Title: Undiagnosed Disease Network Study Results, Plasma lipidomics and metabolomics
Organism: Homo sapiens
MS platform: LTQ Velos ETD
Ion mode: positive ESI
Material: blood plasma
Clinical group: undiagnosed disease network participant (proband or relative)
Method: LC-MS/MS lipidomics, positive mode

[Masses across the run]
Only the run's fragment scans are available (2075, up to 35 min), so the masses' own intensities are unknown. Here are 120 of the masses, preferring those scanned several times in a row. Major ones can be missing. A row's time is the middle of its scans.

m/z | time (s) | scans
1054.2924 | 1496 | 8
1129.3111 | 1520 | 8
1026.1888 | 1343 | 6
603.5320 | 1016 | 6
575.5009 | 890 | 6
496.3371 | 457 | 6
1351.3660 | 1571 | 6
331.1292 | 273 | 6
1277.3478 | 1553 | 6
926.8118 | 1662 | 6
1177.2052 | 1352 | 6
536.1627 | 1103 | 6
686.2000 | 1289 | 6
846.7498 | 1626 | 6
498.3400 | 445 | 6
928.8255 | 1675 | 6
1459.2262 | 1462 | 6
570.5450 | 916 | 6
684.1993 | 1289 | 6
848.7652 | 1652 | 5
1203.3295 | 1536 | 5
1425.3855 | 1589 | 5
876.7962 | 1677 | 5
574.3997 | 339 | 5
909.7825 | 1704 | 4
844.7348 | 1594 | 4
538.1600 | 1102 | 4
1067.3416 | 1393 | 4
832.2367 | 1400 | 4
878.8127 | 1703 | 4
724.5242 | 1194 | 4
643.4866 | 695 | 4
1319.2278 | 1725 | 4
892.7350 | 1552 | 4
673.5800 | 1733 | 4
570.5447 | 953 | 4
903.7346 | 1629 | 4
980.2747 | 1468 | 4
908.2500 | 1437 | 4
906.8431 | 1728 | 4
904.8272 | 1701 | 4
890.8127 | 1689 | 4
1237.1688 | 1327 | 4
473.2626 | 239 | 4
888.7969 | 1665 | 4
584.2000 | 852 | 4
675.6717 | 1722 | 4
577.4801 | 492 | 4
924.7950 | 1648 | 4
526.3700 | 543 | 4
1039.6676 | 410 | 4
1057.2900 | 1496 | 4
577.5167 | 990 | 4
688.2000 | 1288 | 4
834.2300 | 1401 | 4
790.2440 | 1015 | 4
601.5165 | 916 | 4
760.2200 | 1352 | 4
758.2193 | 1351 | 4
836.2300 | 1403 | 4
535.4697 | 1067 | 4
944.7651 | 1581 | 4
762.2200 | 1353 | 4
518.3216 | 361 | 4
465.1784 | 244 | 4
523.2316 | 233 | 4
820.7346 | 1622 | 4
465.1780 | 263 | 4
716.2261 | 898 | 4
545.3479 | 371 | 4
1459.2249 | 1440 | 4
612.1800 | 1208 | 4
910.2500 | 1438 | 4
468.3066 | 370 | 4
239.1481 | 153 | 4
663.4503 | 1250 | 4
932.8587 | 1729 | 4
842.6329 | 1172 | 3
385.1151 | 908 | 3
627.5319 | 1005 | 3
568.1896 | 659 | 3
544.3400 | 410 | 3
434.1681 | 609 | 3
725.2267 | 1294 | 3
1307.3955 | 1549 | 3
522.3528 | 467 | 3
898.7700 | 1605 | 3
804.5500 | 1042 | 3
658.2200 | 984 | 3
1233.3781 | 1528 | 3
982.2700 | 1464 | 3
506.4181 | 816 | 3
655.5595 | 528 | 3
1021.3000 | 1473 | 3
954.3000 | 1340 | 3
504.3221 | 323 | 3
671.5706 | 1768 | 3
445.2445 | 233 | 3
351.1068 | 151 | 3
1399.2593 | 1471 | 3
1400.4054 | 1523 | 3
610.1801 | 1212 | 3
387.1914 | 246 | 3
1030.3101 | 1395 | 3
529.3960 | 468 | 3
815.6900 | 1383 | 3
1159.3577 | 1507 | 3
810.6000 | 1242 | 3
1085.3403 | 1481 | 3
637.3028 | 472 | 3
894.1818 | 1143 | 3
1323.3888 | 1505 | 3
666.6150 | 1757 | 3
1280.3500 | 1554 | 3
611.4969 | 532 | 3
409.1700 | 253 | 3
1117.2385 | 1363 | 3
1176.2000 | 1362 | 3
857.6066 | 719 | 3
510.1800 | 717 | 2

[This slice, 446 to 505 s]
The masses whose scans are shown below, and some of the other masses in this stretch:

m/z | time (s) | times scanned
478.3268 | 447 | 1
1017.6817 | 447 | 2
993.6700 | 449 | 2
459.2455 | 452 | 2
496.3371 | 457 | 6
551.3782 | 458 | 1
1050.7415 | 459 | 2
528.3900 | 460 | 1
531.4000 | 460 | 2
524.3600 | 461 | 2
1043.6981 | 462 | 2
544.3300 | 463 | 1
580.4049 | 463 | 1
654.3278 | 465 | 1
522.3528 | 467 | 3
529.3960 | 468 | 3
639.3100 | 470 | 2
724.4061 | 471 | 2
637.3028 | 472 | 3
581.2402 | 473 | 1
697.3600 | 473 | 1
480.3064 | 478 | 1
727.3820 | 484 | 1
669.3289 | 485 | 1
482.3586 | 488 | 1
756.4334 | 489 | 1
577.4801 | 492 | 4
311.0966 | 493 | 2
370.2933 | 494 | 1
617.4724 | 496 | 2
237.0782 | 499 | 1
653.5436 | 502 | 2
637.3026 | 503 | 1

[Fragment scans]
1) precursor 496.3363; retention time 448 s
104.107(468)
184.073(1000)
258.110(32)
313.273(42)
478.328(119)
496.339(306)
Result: [M+H]+ of LPC 16:0, C24H50NO7P (rule-based lipid annotation). Branching and the place of the chain on the backbone are not determined.
Assigned peaks:
  m/z 104.107 C5H14NO+
  m/z 184.073 C5H15NO4P+
  m/z 313.273 C19H37O3+
  m/z 478.328 C24H49NO6P+ (loss of H2O)
  m/z 496.339 precursor

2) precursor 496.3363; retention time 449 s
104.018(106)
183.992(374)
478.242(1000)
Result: Ion formula probably C24H51NO7P+. Some main peaks are unassigned, so the spectrum may be mixed.

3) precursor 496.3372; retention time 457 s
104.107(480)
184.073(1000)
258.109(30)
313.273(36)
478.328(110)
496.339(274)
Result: lysophosphatidylcholine; LPC 16:0; C24H50NO7P; [M+H]+.
Assigned peaks:
  m/z 104.107 C5H14NO+
  m/z 184.073 C5H15NO4P+
  m/z 478.328 C24H49NO6P+ (loss of H2O)
  m/z 496.339 precursor

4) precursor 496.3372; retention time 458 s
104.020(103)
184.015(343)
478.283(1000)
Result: Ion formula probably C24H51NO7P+. Possibly formed in the source. Some main peaks are unassigned, so the spectrum may be mixed.

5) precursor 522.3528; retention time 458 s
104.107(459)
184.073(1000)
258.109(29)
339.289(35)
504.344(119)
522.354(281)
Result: Fragments are those of a lysophosphatidylcholine. Mass fits LPC 18:1, C26H52NO7P, as [M+H]+.
Assigned peaks:
  m/z 104.107 C5H14NO+
  m/z 184.073 C5H15NO4P+
  m/z 504.344 C26H51NO6P+ (loss of H2O)
  m/z 522.354 precursor

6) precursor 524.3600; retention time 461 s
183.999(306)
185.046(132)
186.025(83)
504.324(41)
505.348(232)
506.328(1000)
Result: Ion formula probably C26H53NO7P+. What was isolated is the M+2 isotope of that ion.

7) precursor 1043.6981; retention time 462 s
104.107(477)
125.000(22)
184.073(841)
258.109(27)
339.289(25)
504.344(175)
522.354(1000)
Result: Composition C52H105N2O14P2+; not identified further.
Assigned peaks:
  m/z 104.107 C5H14NO+
  m/z 184.073 C5H15NO4P+

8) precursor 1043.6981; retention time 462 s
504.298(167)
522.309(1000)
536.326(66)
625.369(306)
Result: Composition C52H105N2O14P2+; not identified further. A better scan would help confirm this. Some main peaks are unassigned, so the spectrum may be mixed.

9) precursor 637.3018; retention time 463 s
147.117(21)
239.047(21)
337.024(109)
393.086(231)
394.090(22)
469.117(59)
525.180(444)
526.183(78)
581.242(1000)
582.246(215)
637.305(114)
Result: Ion formula probably C33H51O8P2+.
Chance of each structure for C33H50O8P2 [M+H]+:
  CC(C)(C)c1ccc(OP2(=O)OCC3(CO2)COP(=O)(Oc2ccc(C(C)(C)C)cc2C(C)(C)C)OC3)c(C(C)(C)C)c1, p=47%
  other, p=53%
Assigned peaks:
  m/z 393.086 C15H23O8P2+
  m/z 469.117 C21H27O8P2+
  m/z 525.180 C25H35O8P2+
  m/z 581.242 C29H43O8P2+ (loss of C4H8)
  m/z 637.305 precursor

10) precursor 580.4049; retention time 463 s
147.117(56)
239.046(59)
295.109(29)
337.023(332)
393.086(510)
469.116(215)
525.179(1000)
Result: Ion formula probably C28H59N3O7P+. A better scan would help confirm this. Some main peaks are unassigned, so the spectrum may be mixed.

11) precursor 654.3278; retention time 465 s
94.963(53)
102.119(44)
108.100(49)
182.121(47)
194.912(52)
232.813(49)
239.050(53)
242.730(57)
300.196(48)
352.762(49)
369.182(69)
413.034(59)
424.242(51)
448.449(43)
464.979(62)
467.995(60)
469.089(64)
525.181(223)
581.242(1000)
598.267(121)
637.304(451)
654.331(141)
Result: Ion formula probably C33H54NO8P2+.
Chance of each structure for C33H50O8P2 [M+NH4]+:
  CC(C)(C)c1ccc(OP2(=O)OCC3(CO2)COP(=O)(Oc2ccc(C(C)(C)C)cc2C(C)(C)C)OC3)c(C(C)(C)C)c1, p=33%
  other, p=67%
Assigned peaks:
  m/z 300.196 C19H26NO2+
  m/z 369.182 C19H30O5P+
  m/z 525.181 C25H35O8P2+
  m/z 581.242 C29H43O8P2+ (loss of C4H11N)
  m/z 598.267 C29H46NO8P2+ (loss of C4H8)
  m/z 637.304 C33H51O8P2+ (loss of NH3)
  m/z 654.331 precursor

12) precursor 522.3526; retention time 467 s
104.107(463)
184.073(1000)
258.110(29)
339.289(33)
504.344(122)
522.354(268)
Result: Lipid: LPC 18:1 (C26H52NO7P, [M+H]+). Double-bond position and branching are not determined.
Assigned peaks:
  m/z 104.107 C5H14NO+
  m/z 184.073 C5H15NO4P+
  m/z 504.344 C26H51NO6P+ (loss of H2O)
  m/z 522.354 precursor

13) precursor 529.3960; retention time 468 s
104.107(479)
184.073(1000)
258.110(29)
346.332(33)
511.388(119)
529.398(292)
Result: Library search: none. Candidate ion formulas, none certain: C32H53N2O4+ 0.56; C25H58N2O7P+ 0.39. If right, neutral C32H52N2O4, [M+H]+. Under C32H53N2O4+: fragment formulas: 511.388 C32H51N2O3+, 104.107 C5H14NO+. Precursor loses H2O to 511.388.

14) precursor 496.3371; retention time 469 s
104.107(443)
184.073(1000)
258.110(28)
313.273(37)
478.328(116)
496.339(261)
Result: Lipid: LPC 16:0 (C24H50NO7P, [M+H]+).
Assigned peaks:
  m/z 104.107 C5H14NO+
  m/z 184.073 C5H15NO4P+
  m/z 478.328 C24H49NO6P+ (loss of H2O)
  m/z 496.339 precursor

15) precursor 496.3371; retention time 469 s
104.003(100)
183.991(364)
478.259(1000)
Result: Ion formula probably C24H51NO7P+. Possibly formed in the source. Some main peaks are unassigned, so the spectrum may be mixed.

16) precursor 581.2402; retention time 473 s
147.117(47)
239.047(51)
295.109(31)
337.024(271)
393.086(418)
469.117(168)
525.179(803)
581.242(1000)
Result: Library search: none. No formula scored well. Precursor loses C4H8 to 525.179. By mass alone: 147.117 C11H15+.

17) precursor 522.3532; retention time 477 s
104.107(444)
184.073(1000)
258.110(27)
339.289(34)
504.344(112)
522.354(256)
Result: Fragments are those of a lysophosphatidylcholine. Mass fits LPC 18:1, C26H52NO7P, as [M+H]+.
Assigned peaks:
  m/z 104.107 C5H14NO+
  m/z 184.073 C5H15NO4P+
  m/z 504.344 C26H51NO6P+ (loss of H2O)
  m/z 522.354 precursor

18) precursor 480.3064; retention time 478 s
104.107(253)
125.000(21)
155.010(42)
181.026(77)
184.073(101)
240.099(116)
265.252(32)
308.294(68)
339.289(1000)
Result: Composition C23H47NO7P+; not identified further.
Assigned peaks:
  m/z 104.107 C5H14NO+
  m/z 155.010 C3H8O5P+
  m/z 181.026 C5H10O5P+
  m/z 184.073 C5H15NO4P+
  m/z 240.099 C8H19NO5P+
  m/z 308.294 C20H38NO+
  m/z 339.289 C21H39O3+

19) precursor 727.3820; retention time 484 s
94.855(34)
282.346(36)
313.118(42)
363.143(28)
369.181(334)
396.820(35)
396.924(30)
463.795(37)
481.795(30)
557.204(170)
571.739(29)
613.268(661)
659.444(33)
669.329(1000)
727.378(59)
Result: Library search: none. Candidate ion formulas, none certain: C32H59N2O16+ 0.20.

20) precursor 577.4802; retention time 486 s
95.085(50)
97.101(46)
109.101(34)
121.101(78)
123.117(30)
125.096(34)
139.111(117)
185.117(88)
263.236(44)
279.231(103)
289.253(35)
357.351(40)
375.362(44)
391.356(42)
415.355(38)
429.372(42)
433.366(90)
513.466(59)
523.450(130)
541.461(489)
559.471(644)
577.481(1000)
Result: Composition C36H65O5+; not identified further.
Assigned peaks:
  m/z 95.085 C7H11+
  m/z 97.101 C7H13+
  m/z 109.101 C8H13+
  m/z 121.101 C9H13+
  m/z 123.117 C9H15+
  m/z 125.096 C8H13O+
  m/z 139.111 C9H15O+
  m/z 185.117 C10H17O3+
  m/z 263.236 C18H31O+
  m/z 279.231 C18H31O2+
  m/z 289.253 C20H33O+
  m/z 357.351 C26H45+
  m/z 375.362 C26H47O+
  m/z 391.356 C26H47O2+
  m/z 415.355 C28H47O2+
  m/z 429.372 C29H49O2+
  m/z 433.366 C28H49O3+
  m/z 513.466 C35H61O2+ (loss of CH2O2 + H2O)
  m/z 523.450 C36H59O2+ (loss of 3 H2O)
  m/z 541.461 C36H61O3+ (loss of 2 H2O)
  m/z 559.471 C36H63O4+ (loss of H2O)
  m/z 577.481 precursor

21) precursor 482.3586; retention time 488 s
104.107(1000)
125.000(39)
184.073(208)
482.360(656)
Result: Likely the lipid LPC O-16:0 (C24H52NO6P, [M+H]+).
Assigned peaks:
  m/z 104.107 C5H14NO+
  m/z 184.073 C5H15NO4P+
  m/z 482.360 precursor

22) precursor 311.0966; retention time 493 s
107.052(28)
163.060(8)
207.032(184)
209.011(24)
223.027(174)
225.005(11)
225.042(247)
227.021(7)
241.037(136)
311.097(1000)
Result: Likely siloxane background ion.

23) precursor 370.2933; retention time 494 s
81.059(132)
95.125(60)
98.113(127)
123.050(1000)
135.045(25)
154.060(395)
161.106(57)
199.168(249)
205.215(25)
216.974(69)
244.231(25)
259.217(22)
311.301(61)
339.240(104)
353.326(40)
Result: Ion formula probably C21H40NO4+. Some main peaks are unassigned, so the spectrum may be mixed.

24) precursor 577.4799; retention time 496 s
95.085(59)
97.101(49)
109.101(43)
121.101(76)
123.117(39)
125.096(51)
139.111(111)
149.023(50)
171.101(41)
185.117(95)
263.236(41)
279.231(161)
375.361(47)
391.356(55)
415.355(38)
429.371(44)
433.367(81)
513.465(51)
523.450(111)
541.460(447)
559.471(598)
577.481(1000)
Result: Composition C36H65O5+; not identified further.
Assigned peaks:
  m/z 95.085 C7H11+
  m/z 97.101 C7H13+
  m/z 109.101 C8H13+
  m/z 121.101 C9H13+
  m/z 123.117 C9H15+
  m/z 125.096 C8H13O+
  m/z 139.111 C9H15O+
  m/z 149.023 C8H5O3+
  m/z 171.101 C9H15O3+
  m/z 185.117 C10H17O3+
  m/z 263.236 C18H31O+
  m/z 279.231 C18H31O2+
  m/z 375.361 C26H47O+
  m/z 391.356 C26H47O2+
  m/z 415.355 C28H47O2+
  m/z 429.371 C29H49O2+
  m/z 433.367 C28H49O3+
  m/z 513.465 C35H61O2+ (loss of CH2O2 + H2O)
  m/z 523.450 C36H59O2+ (loss of 3 H2O)
  m/z 541.460 C36H61O3+ (loss of 2 H2O)
  m/z 559.471 C36H63O4+ (loss of H2O)
  m/z 577.481 precursor

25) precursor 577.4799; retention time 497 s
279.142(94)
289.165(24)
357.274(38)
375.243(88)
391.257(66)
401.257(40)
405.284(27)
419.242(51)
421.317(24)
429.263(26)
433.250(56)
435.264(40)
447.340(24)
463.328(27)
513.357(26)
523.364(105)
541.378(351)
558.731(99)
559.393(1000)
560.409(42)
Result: Composition C36H65O5+; not identified further. A better scan would help confirm this. Some main peaks are unassigned, so the spectrum may be mixed.

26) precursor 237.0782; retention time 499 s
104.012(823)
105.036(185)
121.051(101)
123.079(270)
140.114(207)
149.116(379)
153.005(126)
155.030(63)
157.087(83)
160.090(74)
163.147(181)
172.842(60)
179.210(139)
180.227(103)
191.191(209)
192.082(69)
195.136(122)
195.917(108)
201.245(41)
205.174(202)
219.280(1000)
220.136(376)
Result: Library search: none. No formula scored well. Precursor loses C5H8O4 to 105.036. By mass alone: 149.116 C7H17O3+.

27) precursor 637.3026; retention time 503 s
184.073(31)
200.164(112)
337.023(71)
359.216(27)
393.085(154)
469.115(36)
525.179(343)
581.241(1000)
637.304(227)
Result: Tentatively CC(C)(C)c1ccc(OP2(=O)OCC3(CO2)COP(=O)(Oc2ccc(C(C)(C)C)cc2C(C)(C)C)OC3)c(C(C)(C)C)c1 (C33H50O8P2, [M+H]+). A better scan would help confirm this.
Chance of each structure for C33H50O8P2 [M+H]+:
  CC(C)(C)c1ccc(OP2(=O)OCC3(CO2)COP(=O)(Oc2ccc(C(C)(C)C)cc2C(C)(C)C)OC3)c(C(C)(C)C)c1, p=57%
  other, p=43%
Assigned peaks:
  m/z 337.023 C11H15O8P2+
  m/z 393.085 C15H23O8P2+
  m/z 525.179 C25H35O8P2+
  m/z 581.241 C29H43O8P2+ (loss of C4H8)
  m/z 637.304 precursor

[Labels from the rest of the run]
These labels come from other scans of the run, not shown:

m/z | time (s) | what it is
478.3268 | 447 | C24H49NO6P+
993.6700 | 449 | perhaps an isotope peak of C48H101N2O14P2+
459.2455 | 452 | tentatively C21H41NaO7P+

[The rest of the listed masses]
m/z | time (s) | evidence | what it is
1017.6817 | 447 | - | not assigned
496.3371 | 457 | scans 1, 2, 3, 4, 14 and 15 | LPC 16:0, C24H50NO7P [M+H]+
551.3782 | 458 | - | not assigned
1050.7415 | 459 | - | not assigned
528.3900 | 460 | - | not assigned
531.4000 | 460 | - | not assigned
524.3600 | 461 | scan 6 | perhaps an isotope peak of C26H53NO7P+
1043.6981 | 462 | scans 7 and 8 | C52H105N2O14P2+
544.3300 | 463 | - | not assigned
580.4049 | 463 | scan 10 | tentatively C28H59N3O7P+ (the spectrum may be mixed)
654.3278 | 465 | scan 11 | tentatively C33H54NO8P2+
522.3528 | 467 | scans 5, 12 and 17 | LPC 18:1, C26H52NO7P [M+H]+
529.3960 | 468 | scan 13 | not assigned
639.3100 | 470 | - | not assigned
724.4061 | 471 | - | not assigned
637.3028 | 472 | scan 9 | tentatively C33H51O8P2+
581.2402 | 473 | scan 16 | not assigned
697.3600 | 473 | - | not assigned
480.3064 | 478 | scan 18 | C23H47NO7P+
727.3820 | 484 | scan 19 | not assigned
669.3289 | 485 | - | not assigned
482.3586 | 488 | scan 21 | likely LPC O-16:0, C24H52NO6P [M+H]+
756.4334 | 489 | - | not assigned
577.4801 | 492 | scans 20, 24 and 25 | C36H65O5+
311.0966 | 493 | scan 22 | probably a siloxane background ion
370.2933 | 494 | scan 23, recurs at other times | tentatively C21H40NO4+ (the spectrum may be mixed) (perhaps background, or a peak's tail)
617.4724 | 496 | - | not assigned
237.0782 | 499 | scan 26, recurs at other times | not assigned (perhaps background, or a peak's tail)
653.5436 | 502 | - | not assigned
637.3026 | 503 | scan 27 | tentatively CC(C)(C)c1ccc(OP2(=O)OCC3(CO2)COP(=O)(Oc2ccc(C(C)(C)C)cc2C(C)(C)C)OC3)c(C(C)(C)C)c1, C33H50O8P2 [M+H]+, usually a lab contaminant